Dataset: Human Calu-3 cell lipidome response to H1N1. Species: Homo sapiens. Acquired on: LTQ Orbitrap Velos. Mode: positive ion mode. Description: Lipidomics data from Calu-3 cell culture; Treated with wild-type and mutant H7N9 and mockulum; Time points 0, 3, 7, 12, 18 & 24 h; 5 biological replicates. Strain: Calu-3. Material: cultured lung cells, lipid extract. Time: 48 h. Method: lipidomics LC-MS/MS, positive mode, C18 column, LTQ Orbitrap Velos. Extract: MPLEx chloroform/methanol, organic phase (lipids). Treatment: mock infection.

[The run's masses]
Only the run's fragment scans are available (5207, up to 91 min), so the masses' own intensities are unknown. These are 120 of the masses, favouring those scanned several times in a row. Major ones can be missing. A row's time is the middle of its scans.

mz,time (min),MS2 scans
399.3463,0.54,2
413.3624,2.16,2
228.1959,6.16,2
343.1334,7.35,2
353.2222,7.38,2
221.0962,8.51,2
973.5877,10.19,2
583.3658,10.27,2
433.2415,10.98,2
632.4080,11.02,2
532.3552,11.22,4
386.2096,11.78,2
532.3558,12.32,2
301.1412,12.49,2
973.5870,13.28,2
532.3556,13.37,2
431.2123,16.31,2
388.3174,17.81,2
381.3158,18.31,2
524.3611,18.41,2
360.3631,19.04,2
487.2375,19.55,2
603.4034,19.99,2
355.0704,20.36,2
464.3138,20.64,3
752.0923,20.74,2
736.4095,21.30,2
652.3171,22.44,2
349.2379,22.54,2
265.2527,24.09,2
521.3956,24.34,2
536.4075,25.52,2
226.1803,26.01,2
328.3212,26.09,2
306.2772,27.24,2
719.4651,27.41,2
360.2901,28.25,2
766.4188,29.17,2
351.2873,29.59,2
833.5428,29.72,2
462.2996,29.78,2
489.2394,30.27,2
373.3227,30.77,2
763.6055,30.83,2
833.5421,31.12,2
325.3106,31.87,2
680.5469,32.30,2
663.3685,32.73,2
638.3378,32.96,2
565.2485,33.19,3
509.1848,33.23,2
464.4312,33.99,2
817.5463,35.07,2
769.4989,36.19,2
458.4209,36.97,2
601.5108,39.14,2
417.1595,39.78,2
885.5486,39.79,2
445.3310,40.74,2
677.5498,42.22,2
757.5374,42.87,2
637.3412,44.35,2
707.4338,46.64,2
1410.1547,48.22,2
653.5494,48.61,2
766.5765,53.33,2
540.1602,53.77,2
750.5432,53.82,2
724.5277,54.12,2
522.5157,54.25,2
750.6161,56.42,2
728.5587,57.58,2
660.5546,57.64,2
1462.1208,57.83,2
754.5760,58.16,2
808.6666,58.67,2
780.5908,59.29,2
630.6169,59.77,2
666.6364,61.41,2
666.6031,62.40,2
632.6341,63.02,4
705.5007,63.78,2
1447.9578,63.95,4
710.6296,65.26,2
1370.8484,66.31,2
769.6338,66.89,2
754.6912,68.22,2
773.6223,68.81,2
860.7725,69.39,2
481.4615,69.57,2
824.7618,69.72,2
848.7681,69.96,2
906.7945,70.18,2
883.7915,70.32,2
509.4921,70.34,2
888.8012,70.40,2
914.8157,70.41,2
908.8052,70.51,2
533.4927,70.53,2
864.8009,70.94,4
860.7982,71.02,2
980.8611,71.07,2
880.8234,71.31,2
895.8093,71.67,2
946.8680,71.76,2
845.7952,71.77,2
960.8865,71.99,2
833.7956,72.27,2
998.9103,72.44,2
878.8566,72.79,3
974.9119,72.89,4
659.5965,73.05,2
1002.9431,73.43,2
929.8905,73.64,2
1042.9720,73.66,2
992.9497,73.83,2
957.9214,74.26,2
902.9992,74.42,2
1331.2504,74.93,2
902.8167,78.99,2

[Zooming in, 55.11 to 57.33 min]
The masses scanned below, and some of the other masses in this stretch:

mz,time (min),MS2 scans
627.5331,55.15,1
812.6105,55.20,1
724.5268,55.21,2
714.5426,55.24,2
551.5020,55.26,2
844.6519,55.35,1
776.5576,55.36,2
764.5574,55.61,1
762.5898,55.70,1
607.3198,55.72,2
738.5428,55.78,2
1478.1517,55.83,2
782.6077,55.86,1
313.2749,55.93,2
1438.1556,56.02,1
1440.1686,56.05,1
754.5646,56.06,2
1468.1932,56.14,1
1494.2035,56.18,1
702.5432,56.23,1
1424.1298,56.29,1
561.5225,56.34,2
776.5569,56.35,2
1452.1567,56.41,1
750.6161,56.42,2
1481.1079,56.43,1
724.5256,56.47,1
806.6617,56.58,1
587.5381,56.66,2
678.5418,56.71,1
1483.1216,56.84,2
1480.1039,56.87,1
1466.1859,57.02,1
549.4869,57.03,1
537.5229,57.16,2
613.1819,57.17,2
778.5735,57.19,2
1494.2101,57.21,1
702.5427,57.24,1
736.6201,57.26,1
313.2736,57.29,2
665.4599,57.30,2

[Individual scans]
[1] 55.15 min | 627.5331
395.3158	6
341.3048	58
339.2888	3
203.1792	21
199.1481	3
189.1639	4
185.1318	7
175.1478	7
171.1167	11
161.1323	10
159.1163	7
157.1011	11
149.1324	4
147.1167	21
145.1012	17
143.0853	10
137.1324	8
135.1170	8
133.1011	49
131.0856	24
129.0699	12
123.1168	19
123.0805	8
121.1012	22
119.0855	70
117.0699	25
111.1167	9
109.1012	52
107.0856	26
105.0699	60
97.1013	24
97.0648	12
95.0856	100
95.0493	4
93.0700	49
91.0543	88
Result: C41H71O4+; most likely C41H72O5 as [M+H-H2O]+. No structure assigned. (p = 0.95). Class: Glycerolipids.
Annotated peaks:
- 91.0543 C7H7+
- 93.0700 C7H9+
- 95.0493 C6H7O+
- 95.0856 C7H11+
- 97.0648 C6H9O+
- 97.1013 C7H13+
- 105.0699 C8H9+
- 107.0856 C8H11+
- 109.1012 C8H13+
- 111.1167 C8H15+
- 117.0699 C9H9+
- 119.0855 C9H11+
- 121.1012 C9H13+
- 123.0805 C8H11O+
- 123.1168 C9H15+
- 129.0699 C10H9+
- 131.0856 C10H11+
- 133.1011 C10H13+
- 135.1170 C10H15+
- 137.1324 C10H17+
- 143.0853 C11H11+
- 145.1012 C11H13+
- 147.1167 C11H15+
- 149.1324 C11H17+
- 157.1011 C12H13+
- 159.1163 C12H15+
- 161.1323 C12H17+
- 171.1167 C13H15+
- 175.1478 C13H19+
- 185.1318 C14H17+
- 189.1639 C14H21+
- 203.1792 C15H23+
- 341.3048 C21H41O3+
- 395.3158 C24H43O4+

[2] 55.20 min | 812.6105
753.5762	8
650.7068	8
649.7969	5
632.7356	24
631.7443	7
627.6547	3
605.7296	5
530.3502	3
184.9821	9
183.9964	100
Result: Ion formula probably C46H85NO8P+. The selected precursor is its M+2 isotope peak.

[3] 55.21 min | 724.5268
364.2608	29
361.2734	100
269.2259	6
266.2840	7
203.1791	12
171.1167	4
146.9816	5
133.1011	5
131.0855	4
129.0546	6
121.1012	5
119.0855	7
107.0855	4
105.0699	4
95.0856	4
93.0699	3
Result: Composition C41H75NO7P+; not identified further. (p = 1.00). Class: Glycerophospholipids.
Annotated peaks:
- 95.0856 C7H11+
- 119.0855 C9H11+
- 121.1012 C9H13+
- 129.0546 C6H9O3+
- 131.0855 C10H11+
- 133.1011 C10H13+
- 203.1791 C15H23+
- 266.2840 C18H36N+
- 269.2259 C20H29+
- 361.2734 C23H37O3+
- 364.2608 C18H39NO4P+

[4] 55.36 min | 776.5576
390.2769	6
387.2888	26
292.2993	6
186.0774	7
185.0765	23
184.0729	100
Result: Composition C45H79NO7P+; not identified further. (p = 1.00). Class: Glycerophospholipids.
Annotated peaks:
- 184.0729 C5H15NO4P+
- 292.2993 C20H38N+
- 387.2888 C25H39O3+
- 390.2769 C20H41NO4P+

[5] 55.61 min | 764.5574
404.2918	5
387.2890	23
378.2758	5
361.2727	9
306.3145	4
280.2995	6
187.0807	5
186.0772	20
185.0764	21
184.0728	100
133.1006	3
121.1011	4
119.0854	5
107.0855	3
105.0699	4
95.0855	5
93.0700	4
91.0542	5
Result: Level 3: PC O-36:6 | C44H78NO7P | [M+H]+.
Annotated peaks:
- 91.0542 C7H7+
- 95.0855 C7H11+
- 105.0699 C8H9+
- 119.0854 C9H11+
- 184.0728 C5H15NO4P+
- 280.2995 C19H38N+
- 361.2727 C23H37O3+
- 378.2758 C19H41NO4P+
- 387.2890 C25H39O3+
- 404.2918 C21H43NO4P+

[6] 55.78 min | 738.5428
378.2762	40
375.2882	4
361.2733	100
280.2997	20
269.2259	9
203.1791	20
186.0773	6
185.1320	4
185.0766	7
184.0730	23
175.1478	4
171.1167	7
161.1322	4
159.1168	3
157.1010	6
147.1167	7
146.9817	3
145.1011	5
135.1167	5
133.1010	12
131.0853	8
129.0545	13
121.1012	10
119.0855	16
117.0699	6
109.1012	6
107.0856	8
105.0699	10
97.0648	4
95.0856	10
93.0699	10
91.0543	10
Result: Composition C42H77NO7P+; not identified further. (p = 1.00). Class: Glycerophospholipids.
Annotated peaks:
- 91.0543 C7H7+
- 93.0699 C7H9+
- 95.0856 C7H11+
- 97.0648 C6H9O+
- 105.0699 C8H9+
- 107.0856 C8H11+
- 109.1012 C8H13+
- 117.0699 C9H9+
- 119.0855 C9H11+
- 121.1012 C9H13+
- 129.0545 C6H9O3+
- 131.0853 C10H11+
- 133.1010 C10H13+
- 135.1167 C10H15+
- 145.1011 C11H13+
- 147.1167 C11H15+
- 157.1010 C12H13+
- 161.1322 C12H17+
- 171.1167 C13H15+
- 175.1478 C13H19+
- 184.0730 C5H15NO4P+
- 185.1320 C14H17+
- 203.1791 C15H23+
- 269.2259 C20H29+
- 280.2997 C19H38N+
- 361.2733 C23H37O3+
- 375.2882 C24H39O3+
- 378.2762 C19H41NO4P+

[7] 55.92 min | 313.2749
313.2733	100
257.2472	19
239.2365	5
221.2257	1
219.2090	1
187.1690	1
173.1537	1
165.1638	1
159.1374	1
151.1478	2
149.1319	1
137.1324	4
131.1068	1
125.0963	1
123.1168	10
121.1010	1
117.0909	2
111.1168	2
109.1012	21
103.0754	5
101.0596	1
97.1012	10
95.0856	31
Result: Probably MG 16:0, C19H38O4, as [M+H-H2O]+. (p = 0.73).
Annotated peaks:
- 95.0856 C7H11+
- 97.1012 C7H13+
- 101.0596 C5H9O2+
- 103.0754 C5H11O2+
- 109.1012 C8H13+
- 111.1168 C8H15+
- 117.0909 C6H13O2+
- 123.1168 C9H15+
- 137.1324 C10H17+
- 151.1478 C11H19+
- 239.2365 C16H31O+
- 257.2472 C16H33O2+
- 313.2733 precursor

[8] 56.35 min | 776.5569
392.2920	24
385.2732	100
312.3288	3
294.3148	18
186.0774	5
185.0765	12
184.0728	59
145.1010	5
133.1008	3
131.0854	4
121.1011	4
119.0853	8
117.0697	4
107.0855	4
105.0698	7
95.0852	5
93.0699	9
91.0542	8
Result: Composition C45H79NO7P+; not identified further. (p = 1.00). Class: Glycerophospholipids.
Annotated peaks:
- 91.0542 C7H7+
- 93.0699 C7H9+
- 95.0852 C7H11+
- 105.0698 C8H9+
- 107.0855 C8H11+
- 117.0697 C9H9+
- 119.0853 C9H11+
- 145.1010 C11H13+
- 184.0728 C5H15NO4P+
- 294.3148 C20H40N+
- 392.2920 C20H43NO4P+

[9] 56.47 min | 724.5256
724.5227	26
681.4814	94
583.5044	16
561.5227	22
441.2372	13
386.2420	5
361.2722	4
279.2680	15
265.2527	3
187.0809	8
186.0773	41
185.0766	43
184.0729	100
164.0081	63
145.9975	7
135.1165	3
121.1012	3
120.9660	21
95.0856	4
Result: Composition C39H76NNaO7P+; not identified further. (p = 0.96). Class: Glycerophospholipids.
Annotated peaks:
- 95.0856 C7H11+
- 145.9975 C2H6NNaO3P+
- 164.0081 C2H8NNaO4P+
- 279.2680 C19H35O+
- 386.2420 C18H38NNaO4P+
- 441.2372 C21H39NaO6P+
- 583.5044 C37H68NaO3+
- 681.4814 C37H71NaO7P+
- 724.5227 precursor

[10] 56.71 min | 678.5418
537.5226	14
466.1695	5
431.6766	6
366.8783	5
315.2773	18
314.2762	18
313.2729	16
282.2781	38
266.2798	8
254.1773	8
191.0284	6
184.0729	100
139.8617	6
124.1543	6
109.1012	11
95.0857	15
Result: Composition C37H77NO7P+; not identified further. (p = 0.99). Class: Glycerophospholipids.
Annotated peaks:
- 95.0857 C7H11+
- 109.1012 C8H13+
- 184.0729 C5H15NO4P+
- 282.2781 C18H36NO+
- 313.2729 C19H37O3+
- 537.5226 C35H69O3+

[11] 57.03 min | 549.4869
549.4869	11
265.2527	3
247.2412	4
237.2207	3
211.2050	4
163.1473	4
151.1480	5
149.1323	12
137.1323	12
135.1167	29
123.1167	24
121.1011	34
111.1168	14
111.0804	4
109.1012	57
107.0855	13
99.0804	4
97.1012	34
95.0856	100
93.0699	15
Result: C35H65O4+; most likely C35H66O5 as [M+H-H2O]+. No structure assigned. (p = 0.92). Class: Glycerolipids.
Annotated peaks:
- 93.0699 C7H9+
- 95.0856 C7H11+
- 97.1012 C7H13+
- 99.0804 C6H11O+
- 107.0855 C8H11+
- 109.1012 C8H13+
- 111.1168 C8H15+
- 121.1011 C9H13+
- 123.1167 C9H15+
- 135.1167 C10H15+
- 137.1323 C10H17+
- 149.1323 C11H17+
- 151.1480 C11H19+
- 549.4869 precursor

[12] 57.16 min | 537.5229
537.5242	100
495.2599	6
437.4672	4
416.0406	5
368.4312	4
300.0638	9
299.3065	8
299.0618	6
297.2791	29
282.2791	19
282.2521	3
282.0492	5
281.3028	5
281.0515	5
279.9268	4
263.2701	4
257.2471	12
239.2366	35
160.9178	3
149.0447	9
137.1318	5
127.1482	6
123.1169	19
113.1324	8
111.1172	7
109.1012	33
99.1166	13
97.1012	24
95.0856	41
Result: Small ions: 137.1318 C10H17+, 127.1482 C9H19+, 123.1169 C9H15+, 113.1324 C8H17+, 111.1172 C8H15+, 109.1012 C8H13+, 99.1166 C7H15+, 97.1012 C7H13+, 95.0856 C7H11+. Tentative formulas, best first: C35H69O3+, score 0.44. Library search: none.

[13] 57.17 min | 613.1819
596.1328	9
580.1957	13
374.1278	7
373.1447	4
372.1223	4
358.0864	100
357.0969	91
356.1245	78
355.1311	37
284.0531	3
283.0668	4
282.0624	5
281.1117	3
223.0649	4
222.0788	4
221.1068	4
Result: Tentative formulas, best first: C33H29N2O10+, score 0.16. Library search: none.

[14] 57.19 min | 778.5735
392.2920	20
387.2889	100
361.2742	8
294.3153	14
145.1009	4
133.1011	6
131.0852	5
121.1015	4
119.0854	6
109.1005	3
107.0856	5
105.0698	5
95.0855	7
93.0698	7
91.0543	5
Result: Composition C45H81NO7P+; not identified further. (p = 1.00). Class: Glycerophospholipids.
Annotated peaks:
- 91.0543 C7H7+
- 93.0698 C7H9+
- 95.0855 C7H11+
- 105.0698 C8H9+
- 107.0856 C8H11+
- 119.0854 C9H11+
- 131.0852 C10H11+
- 133.1011 C10H13+
- 294.3153 C20H40N+
- 361.2742 C23H37O3+
- 387.2889 C25H39O3+
- 392.2920 C20H43NO4P+

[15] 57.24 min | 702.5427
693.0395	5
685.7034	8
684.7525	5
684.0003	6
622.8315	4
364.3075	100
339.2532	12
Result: Ion formula probably C39H77NO7P+.

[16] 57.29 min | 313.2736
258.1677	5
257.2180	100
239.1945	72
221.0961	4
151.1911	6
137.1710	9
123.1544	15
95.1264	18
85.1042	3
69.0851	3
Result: Composition C19H37O3+; not identified further. A better scan would help confirm this.

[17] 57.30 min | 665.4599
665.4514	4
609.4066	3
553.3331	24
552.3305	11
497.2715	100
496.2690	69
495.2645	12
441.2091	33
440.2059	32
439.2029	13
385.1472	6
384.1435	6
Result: Ion formula probably C42H64O4P+. The selected precursor is its M+2 isotope peak.

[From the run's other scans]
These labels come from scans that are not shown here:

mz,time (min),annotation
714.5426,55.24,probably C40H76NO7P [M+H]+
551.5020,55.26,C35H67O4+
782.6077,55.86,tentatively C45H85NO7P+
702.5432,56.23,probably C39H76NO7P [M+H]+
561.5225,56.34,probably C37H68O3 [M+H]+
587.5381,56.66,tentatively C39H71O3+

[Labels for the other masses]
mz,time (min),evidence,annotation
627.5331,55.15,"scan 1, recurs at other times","probably C41H72O5 [M+H-H2O]+ (perhaps background, or a peak's tail)"
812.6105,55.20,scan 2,perhaps an isotope peak of C46H85NO8P+
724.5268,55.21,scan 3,C41H75NO7P+
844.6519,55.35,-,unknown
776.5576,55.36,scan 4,C45H79NO7P+
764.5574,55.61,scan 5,"PC O-36:6, C44H78NO7P [M+H]+"
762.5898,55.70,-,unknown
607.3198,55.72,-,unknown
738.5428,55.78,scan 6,C42H77NO7P+
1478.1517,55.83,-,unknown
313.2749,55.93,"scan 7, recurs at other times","likely MG 16:0, C19H38O4 [M+H-H2O]+ (perhaps background, or a peak's tail)"
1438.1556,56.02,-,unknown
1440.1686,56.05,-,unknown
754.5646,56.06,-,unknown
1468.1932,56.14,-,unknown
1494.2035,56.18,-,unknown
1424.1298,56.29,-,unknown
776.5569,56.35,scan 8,C45H79NO7P+
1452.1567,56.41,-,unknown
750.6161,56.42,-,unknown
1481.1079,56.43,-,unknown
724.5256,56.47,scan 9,C39H76NNaO7P+
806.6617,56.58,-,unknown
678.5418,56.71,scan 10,C37H77NO7P+
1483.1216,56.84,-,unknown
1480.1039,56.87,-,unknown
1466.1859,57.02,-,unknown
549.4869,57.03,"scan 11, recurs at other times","probably C35H66O5 [M+H-H2O]+ (perhaps background, or a peak's tail)"
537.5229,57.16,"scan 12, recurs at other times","unknown (perhaps background, or a peak's tail)"
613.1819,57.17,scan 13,unknown
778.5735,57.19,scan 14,C45H81NO7P+
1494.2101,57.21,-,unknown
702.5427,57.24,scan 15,tentatively C39H77NO7P+
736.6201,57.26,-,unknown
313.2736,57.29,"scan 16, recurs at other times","probably C19H37O3+ (perhaps background, or a peak's tail)"
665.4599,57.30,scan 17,perhaps an isotope peak of C42H64O4P+